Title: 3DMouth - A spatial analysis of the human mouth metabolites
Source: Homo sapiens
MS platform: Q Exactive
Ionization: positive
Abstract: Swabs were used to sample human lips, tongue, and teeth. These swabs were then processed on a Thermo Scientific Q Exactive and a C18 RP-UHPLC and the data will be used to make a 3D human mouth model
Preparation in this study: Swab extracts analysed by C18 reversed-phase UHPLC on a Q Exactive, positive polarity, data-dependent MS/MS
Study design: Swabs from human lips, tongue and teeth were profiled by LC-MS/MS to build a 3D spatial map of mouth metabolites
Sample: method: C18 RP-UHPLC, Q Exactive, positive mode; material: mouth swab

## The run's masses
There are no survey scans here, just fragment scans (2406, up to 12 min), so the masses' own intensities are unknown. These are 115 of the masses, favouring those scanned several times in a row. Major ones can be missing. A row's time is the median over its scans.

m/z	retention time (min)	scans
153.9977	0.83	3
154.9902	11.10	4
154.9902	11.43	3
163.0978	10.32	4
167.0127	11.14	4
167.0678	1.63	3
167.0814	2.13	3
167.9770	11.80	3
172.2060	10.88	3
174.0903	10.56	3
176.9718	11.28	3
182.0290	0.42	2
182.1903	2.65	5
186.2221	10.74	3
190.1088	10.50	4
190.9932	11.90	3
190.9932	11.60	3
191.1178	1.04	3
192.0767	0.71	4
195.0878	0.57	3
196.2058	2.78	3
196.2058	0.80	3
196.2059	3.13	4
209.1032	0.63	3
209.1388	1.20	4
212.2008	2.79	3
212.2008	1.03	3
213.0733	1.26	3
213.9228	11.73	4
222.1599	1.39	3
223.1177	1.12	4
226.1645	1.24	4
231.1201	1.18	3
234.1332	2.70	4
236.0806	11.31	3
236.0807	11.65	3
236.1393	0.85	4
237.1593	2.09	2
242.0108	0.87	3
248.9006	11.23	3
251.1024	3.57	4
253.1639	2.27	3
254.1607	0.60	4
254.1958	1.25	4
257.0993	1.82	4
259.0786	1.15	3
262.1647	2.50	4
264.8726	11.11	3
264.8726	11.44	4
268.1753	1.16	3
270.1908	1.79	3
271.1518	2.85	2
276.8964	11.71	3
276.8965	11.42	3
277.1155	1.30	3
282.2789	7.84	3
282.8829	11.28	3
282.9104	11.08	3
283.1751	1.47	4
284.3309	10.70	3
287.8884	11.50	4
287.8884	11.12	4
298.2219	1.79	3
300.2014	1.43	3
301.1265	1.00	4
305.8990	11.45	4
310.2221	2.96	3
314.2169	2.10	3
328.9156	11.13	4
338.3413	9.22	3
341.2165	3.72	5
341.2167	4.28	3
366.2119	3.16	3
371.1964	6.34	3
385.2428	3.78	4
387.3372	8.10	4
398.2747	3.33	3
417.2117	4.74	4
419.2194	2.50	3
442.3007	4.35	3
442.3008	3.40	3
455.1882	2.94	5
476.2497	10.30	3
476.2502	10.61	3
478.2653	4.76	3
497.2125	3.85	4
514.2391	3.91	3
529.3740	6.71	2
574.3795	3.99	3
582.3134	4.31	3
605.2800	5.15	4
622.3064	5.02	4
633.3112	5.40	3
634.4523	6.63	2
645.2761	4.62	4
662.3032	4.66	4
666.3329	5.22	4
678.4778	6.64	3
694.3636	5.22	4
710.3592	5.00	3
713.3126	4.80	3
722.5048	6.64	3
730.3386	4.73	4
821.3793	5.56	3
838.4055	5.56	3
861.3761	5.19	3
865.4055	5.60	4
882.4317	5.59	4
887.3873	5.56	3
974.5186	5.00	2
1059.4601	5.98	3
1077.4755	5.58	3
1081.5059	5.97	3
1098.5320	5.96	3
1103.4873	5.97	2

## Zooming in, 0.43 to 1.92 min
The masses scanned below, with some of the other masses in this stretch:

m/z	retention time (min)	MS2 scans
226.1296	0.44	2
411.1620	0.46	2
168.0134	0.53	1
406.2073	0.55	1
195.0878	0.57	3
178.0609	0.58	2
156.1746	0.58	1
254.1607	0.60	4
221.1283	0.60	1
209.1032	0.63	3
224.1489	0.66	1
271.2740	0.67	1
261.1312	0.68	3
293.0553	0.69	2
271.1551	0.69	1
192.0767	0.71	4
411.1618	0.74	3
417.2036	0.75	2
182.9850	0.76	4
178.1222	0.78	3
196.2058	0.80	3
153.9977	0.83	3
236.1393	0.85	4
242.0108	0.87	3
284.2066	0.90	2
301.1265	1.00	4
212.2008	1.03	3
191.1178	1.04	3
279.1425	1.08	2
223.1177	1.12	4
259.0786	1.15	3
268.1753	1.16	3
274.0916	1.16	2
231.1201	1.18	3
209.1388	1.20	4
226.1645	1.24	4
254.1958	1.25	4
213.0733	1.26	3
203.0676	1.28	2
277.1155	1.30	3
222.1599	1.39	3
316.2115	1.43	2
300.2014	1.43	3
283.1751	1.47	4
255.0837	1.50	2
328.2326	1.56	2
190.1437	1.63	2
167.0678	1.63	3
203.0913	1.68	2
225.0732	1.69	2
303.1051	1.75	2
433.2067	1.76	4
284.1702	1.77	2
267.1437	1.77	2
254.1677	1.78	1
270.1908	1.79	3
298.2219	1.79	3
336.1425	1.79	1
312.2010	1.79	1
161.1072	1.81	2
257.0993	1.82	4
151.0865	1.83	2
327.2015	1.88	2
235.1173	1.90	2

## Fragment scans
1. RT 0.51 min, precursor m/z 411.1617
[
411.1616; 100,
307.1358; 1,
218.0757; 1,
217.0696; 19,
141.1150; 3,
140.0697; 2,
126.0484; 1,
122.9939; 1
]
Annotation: Tentatively 1,4,7,14,17-pentaoxacyclotricosane-8,13,18,23-tetrone, O=C1CCCCC(=O)OCCOC(=O)CCCCC(=O)OCCOCCO1 (C18H28O9, [M+Na]+). Likely class: Carboxylic acids and derivatives. This ion alone may not settle the call.
Peaks: m/z 411.1616 C18H28NaO9+ precursor; m/z 307.1358 C11H24NaO8+

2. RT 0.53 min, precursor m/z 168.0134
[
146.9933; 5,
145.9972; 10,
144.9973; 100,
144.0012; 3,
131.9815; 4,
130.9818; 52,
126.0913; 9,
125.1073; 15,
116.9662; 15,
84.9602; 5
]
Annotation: Reads as inorganic or metal-containing ion. A better scan would help confirm this.

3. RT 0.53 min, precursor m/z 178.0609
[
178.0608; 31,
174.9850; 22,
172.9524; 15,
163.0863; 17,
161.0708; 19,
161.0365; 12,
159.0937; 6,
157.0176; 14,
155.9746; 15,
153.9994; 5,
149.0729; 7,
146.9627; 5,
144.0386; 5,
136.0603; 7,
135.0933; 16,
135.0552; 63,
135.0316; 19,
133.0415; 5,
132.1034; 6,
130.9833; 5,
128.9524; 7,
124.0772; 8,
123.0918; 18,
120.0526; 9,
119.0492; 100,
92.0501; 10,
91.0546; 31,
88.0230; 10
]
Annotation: The ion is C8H8N3O2+.

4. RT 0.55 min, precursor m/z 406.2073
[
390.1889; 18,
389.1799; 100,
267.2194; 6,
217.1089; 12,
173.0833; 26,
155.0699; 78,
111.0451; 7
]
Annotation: [M+NH4]+ of C18H28O9; a weak lead is 1,4,7,14,17-pentaoxacyclotricosane-8,13,18,23-tetrone, O=C1CCCCC(=O)OCCOC(=O)CCCCC(=O)OCCOCCO1 or something close to it. Likely class: Carboxylic acids and derivatives.
Structure candidates for C18H28O9 [M+NH4]+, most likely first: 1,4,7,14,17-pentaoxacyclotricosane-8,13,18,23-tetrone, O=C1CCCCC(=O)OCCOC(=O)CCCCC(=O)OCCOCCO1: 38%; other: 62%
Peaks: m/z 389.1799 C18H29O9+; m/z 217.1089 C10H17O5+; m/z 173.0833 C8H13O4+; m/z 111.0451 C6H7O2+

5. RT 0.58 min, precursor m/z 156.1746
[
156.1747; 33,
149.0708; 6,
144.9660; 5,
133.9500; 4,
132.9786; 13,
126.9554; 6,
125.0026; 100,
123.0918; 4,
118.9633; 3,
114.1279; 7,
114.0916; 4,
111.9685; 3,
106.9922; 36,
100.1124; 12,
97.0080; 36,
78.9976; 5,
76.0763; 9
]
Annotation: The ion is C10H22N+. Some main peaks are unassigned, so the spectrum may be mixed.

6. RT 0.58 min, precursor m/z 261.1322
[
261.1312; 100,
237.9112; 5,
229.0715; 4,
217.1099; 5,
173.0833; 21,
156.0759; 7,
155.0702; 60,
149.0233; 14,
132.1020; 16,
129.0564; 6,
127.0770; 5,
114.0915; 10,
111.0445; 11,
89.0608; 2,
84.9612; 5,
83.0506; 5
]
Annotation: Reads as magnesium adduct ion (MgC12H19N3O2+).

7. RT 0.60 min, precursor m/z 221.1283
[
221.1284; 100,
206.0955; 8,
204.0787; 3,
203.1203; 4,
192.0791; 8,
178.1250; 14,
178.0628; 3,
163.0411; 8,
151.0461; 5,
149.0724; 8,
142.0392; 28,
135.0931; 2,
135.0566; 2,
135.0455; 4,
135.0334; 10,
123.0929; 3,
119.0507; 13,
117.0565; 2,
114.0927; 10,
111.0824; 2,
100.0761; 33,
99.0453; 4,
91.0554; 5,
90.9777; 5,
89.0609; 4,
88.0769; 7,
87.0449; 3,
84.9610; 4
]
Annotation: Best ion formula, uncertain: C12H17N2O2+.
Peaks: m/z 221.1284 C12H17N2O2+ precursor; m/z 203.1203 C12H15N2O+; m/z 178.1250 C11H16NO+; m/z 149.0724 C8H9N2O+; m/z 135.0931 C8H11N2+; m/z 135.0566 C7H7N2O+; m/z 135.0455 C8H7O2+; m/z 123.0929 C7H11N2+; m/z 119.0507 C8H7O+; m/z 114.0927 C6H12NO+; m/z 111.0824 C7H11O+; m/z 100.0761 C5H10NO+; m/z 99.0453 C5H7O2+; m/z 91.0554 C7H7+; m/z 88.0769 C4H10NO+; m/z 87.0449 C4H7O2+

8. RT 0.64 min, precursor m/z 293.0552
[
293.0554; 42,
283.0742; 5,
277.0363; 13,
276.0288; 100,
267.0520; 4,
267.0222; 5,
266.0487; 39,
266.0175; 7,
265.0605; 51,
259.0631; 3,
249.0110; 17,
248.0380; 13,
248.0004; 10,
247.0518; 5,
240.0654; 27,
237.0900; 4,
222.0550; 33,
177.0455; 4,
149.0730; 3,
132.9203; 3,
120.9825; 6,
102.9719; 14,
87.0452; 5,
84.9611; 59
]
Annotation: Reads as iron adduct ion (FeC10H18N2O3Na+).

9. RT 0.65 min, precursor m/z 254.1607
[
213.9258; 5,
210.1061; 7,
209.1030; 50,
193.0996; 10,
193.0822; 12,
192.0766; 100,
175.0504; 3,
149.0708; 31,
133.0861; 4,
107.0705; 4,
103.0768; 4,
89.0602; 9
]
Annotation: Mass differences fit C2H7N to 209.1030. Low-mass fragments fit 89.0602 C4H9O2+. No confident formula. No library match.

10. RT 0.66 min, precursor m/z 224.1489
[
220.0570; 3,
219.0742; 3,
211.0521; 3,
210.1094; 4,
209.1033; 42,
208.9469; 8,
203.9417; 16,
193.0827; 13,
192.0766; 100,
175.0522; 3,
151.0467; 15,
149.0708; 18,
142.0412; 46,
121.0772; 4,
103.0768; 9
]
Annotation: Best ion formula, uncertain: C9H22NO5+. This ion alone may not settle the call. Some main peaks are unassigned, so the spectrum may be mixed.

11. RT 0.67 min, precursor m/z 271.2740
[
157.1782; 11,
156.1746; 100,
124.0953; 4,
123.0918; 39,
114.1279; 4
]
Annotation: Likely formula C16H34N2O ([M+H]+, ion C16H35N2O+). Likely class: Carboxylic acids and derivatives.
Peaks: m/z 156.1746 C10H22N+; m/z 114.1279 C7H16N+

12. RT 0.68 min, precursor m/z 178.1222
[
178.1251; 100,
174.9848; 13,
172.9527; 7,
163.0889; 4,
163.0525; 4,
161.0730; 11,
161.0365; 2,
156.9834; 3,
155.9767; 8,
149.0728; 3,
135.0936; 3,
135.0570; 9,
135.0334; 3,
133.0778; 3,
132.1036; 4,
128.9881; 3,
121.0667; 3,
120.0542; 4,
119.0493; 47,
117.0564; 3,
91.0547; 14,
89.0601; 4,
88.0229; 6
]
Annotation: The ion is C11H16NO+. A better scan would help confirm this.
Peaks: m/z 178.1251 C11H16NO+ precursor; m/z 121.0667 C8H9O+; m/z 119.0493 C8H7O+; m/z 91.0547 C7H7+

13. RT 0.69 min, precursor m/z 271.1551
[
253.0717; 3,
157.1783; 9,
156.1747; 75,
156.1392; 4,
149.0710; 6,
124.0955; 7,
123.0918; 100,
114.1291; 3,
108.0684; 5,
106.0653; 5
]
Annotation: Best ion formula, uncertain: C15H19N4O+.
Structure candidates for C15H18N4O [M+H]+, most likely first: 1,3-bis(5-amino-2-methylphenyl)urea, Cc1ccc(N)cc1NC(=O)Nc1cc(N)ccc1C: 45%; 1,3-bis(3-amino-4-methylphenyl)urea, Cc1ccc(NC(=O)Nc2ccc(C)c(N)c2)cc1N: 5%; 1,3-bis(3-amino-2-methylphenyl)urea, Cc1c(N)cccc1NC(=O)Nc1cccc(N)c1C: 3%; other: 47%
Peaks: m/z 149.0710 C8H9N2O+; m/z 123.0918 C7H11N2+; m/z 106.0653 C7H8N+

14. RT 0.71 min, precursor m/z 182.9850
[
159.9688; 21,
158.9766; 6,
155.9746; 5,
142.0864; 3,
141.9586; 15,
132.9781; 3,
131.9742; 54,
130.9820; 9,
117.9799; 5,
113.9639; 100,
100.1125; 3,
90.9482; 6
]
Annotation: Reads as inorganic or metal-containing ion.

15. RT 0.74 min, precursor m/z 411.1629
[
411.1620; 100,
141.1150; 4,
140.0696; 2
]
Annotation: The ion is C18H28NaO9+. This ion alone may not settle the call.

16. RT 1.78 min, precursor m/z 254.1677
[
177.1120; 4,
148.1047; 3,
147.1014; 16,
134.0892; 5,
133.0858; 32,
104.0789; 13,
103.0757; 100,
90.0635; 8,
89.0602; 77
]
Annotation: [M+H]+ of C11H24O6; a weak lead is 2,5,8,11,14-Pentaoxahexadecan-16-ol, COCCOCCOCCOCCOCCO or something close to it. Likely class: Organooxygen compounds. The selected precursor is its M+1 isotope peak.

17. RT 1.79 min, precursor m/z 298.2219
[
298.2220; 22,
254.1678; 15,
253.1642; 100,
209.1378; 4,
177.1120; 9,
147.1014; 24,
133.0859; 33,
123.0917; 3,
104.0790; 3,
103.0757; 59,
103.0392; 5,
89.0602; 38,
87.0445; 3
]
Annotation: Best ion formula, uncertain: C13H32NO6+.
Peaks: m/z 298.2220 C13H32NO6+ precursor; m/z 253.1642 C11H25O6+; m/z 147.1014 C7H15O3+; m/z 103.0757 C5H11O2+; m/z 103.0392 C4H7O3+; m/z 89.0602 C4H9O2+

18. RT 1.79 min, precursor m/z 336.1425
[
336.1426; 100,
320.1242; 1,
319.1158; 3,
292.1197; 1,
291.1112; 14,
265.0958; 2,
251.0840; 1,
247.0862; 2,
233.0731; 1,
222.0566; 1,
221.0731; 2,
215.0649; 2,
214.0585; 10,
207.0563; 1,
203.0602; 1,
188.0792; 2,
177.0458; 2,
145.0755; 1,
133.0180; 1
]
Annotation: Best ion formula, uncertain: C16H19N5NaO2+. A better scan would help confirm this.
Peaks: m/z 336.1426 C16H19N5NaO2+ precursor; m/z 319.1158 C16H16N4NaO2+; m/z 251.0840 C15H11N2O2+; m/z 233.0731 C15H9N2O+; m/z 221.0731 C14H9N2O+; m/z 214.0585 C9H9N3NaO2+; m/z 207.0563 C13H7N2O+; m/z 188.0792 C8H11N3NaO+

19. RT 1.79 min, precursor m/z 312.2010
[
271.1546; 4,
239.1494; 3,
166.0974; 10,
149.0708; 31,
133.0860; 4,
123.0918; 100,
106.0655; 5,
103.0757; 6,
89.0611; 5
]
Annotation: Best ion formula, uncertain: C13H30NO7+. The call may need more than this one scan. Some main peaks are unassigned, so the spectrum may be mixed.

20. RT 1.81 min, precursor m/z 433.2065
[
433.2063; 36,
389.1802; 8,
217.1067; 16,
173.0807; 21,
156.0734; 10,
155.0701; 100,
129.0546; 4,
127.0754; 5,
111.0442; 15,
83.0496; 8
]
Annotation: Tentatively 1,4,7,14,17,20-hexaoxacyclohexacosane-8,13,21,26-tetrone, O=C1CCCCC(=O)OCCOCCOC(=O)CCCCC(=O)OCCOCCO1 (C20H32O10, [M+H]+). Likely class: Carboxylic acids and derivatives.
Structure candidates for C20H32O10 [M+H]+, most likely first: 1,4,7,14,17,20-hexaoxacyclohexacosane-8,13,21,26-tetrone, O=C1CCCCC(=O)OCCOCCOC(=O)CCCCC(=O)OCCOCCO1: 67%; other: 33%
Peaks: m/z 433.2063 C20H33O10+ precursor; m/z 389.1802 C18H29O9+; m/z 217.1067 C10H17O5+; m/z 173.0807 C8H13O4+; m/z 129.0546 C6H9O3+; m/z 127.0754 C7H11O2+; m/z 111.0442 C6H7O2+; m/z 83.0496 C5H7O+

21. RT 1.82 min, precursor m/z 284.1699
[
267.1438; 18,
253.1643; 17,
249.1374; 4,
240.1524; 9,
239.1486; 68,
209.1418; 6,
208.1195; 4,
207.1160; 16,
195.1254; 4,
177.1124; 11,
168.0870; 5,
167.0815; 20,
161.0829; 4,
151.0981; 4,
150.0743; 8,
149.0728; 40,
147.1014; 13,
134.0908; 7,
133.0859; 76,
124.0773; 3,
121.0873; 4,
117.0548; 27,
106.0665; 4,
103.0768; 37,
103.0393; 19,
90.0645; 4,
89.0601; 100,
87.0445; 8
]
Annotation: Likely formula C11H22O7 ([M+NH4]+, ion C11H26NO7+).
Structure candidates for C11H22O7 [M+NH4]+, most likely first: O=COCCOCCOCCOCCOCCO (in silico): 18%; other: 82%
Peaks: m/z 267.1438 C11H23O7+; m/z 239.1486 C10H23O6+; m/z 177.1124 C8H17O4+; m/z 151.0981 C6H15O4+; m/z 147.1014 C7H15O3+; m/z 121.0873 C5H13O3+; m/z 117.0548 C5H9O3+; m/z 103.0768 C5H11O2+; m/z 103.0393 C4H7O3+; m/z 89.0601 C4H9O2+; m/z 87.0445 C4H7O2+

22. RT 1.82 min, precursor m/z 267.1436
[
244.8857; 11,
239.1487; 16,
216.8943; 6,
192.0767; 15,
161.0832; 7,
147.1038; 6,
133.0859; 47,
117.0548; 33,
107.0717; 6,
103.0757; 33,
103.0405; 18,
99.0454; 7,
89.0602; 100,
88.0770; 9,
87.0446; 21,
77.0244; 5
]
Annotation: Appears at about the same time as scan 21, and together they fit one molecule, C11H22O7, as [M+NH4]+ there and [M+H]+ here. That would make the ion C11H23O7+.
Structure candidates for C11H22O7 [M+H]+, most likely first: O=COCCOCCOCCOCCOCCO (in silico): 11%; other: 89%
Peaks: m/z 239.1487 C10H23O6+; m/z 161.0832 C7H13O4+; m/z 147.1038 C7H15O3+; m/z 117.0548 C5H9O3+; m/z 107.0717 C4H11O3+; m/z 103.0757 C5H11O2+; m/z 103.0405 C4H7O3+; m/z 99.0454 C5H7O2+; m/z 89.0602 C4H9O2+; m/z 87.0446 C4H7O2+; m/z 77.0244 C2H5O3+

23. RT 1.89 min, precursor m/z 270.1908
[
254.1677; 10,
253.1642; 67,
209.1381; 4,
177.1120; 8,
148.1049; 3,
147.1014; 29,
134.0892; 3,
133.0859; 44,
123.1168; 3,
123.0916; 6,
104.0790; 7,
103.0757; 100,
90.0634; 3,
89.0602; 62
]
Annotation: 2,5,8,11,14-Pentaoxahexadecan-16-ol, COCCOCCOCCOCCOCCO; C11H24O6, [M+NH4]+. No standard was run. Likely class: Organooxygen compounds.
Structure candidates for C11H24O6 [M+NH4]+, most likely first: 2,5,8,11,14-Pentaoxahexadecan-16-ol, COCCOCCOCCOCCOCCO: 95%; other: 5%
Peaks: m/z 253.1642 C11H25O6+; m/z 177.1120 C8H17O4+; m/z 147.1014 C7H15O3+ from *CCOCCOCCOC; m/z 103.0757 C5H11O2+ from *CCOCCOC; m/z 89.0602 C4H9O2+

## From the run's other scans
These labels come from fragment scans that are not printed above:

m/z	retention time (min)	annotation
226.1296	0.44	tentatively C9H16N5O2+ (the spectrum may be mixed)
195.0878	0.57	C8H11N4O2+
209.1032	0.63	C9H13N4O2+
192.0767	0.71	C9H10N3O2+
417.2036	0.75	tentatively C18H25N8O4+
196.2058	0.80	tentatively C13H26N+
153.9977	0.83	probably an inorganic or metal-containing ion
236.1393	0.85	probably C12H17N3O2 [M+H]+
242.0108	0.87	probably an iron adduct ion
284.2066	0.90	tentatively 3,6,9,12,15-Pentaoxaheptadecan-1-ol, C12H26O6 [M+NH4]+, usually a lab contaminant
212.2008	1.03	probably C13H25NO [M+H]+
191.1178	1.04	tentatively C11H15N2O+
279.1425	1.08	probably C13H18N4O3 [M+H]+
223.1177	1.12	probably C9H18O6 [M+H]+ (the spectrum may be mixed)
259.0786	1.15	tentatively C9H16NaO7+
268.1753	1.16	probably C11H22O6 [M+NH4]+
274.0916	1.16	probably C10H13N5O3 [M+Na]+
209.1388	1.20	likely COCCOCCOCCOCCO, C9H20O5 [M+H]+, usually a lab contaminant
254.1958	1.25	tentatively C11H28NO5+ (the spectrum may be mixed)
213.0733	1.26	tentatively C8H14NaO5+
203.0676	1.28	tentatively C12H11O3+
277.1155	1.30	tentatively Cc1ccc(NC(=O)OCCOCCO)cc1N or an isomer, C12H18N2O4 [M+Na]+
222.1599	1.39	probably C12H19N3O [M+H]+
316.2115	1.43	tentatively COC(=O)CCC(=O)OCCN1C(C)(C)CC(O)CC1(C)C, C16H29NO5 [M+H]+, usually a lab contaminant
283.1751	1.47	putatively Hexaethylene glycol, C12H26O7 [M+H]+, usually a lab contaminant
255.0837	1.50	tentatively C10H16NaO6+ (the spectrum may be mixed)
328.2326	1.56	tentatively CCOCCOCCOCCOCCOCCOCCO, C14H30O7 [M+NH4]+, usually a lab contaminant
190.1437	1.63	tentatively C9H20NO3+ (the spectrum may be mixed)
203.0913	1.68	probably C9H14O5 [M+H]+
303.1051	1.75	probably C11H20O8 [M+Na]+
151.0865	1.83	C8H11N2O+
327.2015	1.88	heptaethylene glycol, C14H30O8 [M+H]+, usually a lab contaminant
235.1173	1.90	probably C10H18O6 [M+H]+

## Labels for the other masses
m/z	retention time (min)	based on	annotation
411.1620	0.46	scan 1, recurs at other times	tentatively 1,4,7,14,17-pentaoxacyclotricosane-8,13,18,23-tetrone, C18H28O9 [M+Na]+, usually a lab contaminant (perhaps background, or a peak's tail)
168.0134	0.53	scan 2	probably an inorganic or metal-containing ion
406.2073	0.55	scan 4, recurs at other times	tentatively 1,4,7,14,17-pentaoxacyclotricosane-8,13,18,23-tetrone or an isomer, C18H28O9 [M+NH4]+, usually a lab contaminant (perhaps background, or a peak's tail)
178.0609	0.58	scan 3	probably C8H8N3O2+
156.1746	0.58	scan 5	probably C10H22N+ (the spectrum may be mixed)
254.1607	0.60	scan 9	unknown
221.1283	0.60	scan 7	tentatively C12H17N2O2+
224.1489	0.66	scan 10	tentatively C9H22NO5+ (the spectrum may be mixed)
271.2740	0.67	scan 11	probably C16H34N2O [M+H]+
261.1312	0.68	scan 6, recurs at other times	probably a magnesium adduct ion (perhaps background, or a peak's tail)
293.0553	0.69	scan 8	probably an iron adduct ion
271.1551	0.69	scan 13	tentatively C15H19N4O+
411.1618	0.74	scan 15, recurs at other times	probably C18H28NaO9+ (perhaps background, or a peak's tail)
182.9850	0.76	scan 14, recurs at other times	probably an inorganic or metal-containing ion (perhaps background, or a peak's tail)
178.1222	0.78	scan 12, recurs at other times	probably C11H16NO+ (perhaps background, or a peak's tail)
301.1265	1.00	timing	probably [M+Na]+ of the molecule that gives 279.1425 (C13H18N4O3)
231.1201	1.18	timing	probably [M+Na]+ of the molecule that gives 209.1388 (likely COCCOCCOCCOCCO), usually a lab contaminant
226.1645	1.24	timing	probably [M+NH4]+ of the molecule that gives 209.1388 (likely COCCOCCOCCOCCO), usually a lab contaminant
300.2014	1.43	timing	probably [M+NH4]+ of the molecule that gives 283.1751 (putatively Hexaethylene glycol), usually a lab contaminant
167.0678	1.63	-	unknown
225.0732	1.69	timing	probably [M+Na]+ of the molecule that gives 203.0913 (C9H14O5)
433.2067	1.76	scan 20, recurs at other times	tentatively 1,4,7,14,17,20-hexaoxacyclohexacosane-8,13,21,26-tetrone, C20H32O10 [M+H]+, usually a lab contaminant (perhaps background, or a peak's tail)
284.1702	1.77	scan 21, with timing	probably [M+NH4]+ of the molecule that gives 267.1437 (C11H22O7)
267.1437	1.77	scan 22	probably C11H22O7 [M+H]+
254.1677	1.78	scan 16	perhaps an isotope peak of C11H25O6+
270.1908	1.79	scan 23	2,5,8,11,14-Pentaoxahexadecan-16-ol, C11H24O6 [M+NH4]+, usually a lab contaminant
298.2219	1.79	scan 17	tentatively C13H32NO6+, in a PEG-type series, so probably a contaminant
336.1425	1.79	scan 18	tentatively C16H19N5NaO2+
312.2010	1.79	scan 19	tentatively C13H30NO7+ (the spectrum may be mixed)
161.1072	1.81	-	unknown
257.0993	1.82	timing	probably [M+Na]+ of the molecule that gives 235.1173 (C10H18O6)

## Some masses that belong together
- At 1.08 min, 2 masses probably come from one molecule, C13H18N4O3: 279.1425 [M+H]+ and 301.1265 [M+Na]+.
- At 1.20 min, 3 masses probably come from one molecule, likely COCCOCCOCCOCCO (C9H20O5), usually a lab contaminant: 209.1388 [M+H]+, 231.1201 [M+Na]+ and 226.1645 [M+NH4]+.
- At 1.47 min, 2 masses probably come from one molecule, putatively Hexaethylene glycol (C12H26O7), usually a lab contaminant: 283.1751 [M+H]+ and 300.2014 [M+NH4]+.
- At 1.68 min, 2 masses probably come from one molecule, C9H14O5: 203.0913 [M+H]+ and 225.0732 [M+Na]+.
- At 1.77 min, 2 masses probably come from one molecule, C11H22O7: 267.1437 [M+H]+ and 284.1702 [M+NH4]+.
- At 1.90 min, 2 masses probably come from one molecule, C10H18O6: 235.1173 [M+H]+ and 257.0993 [M+Na]+.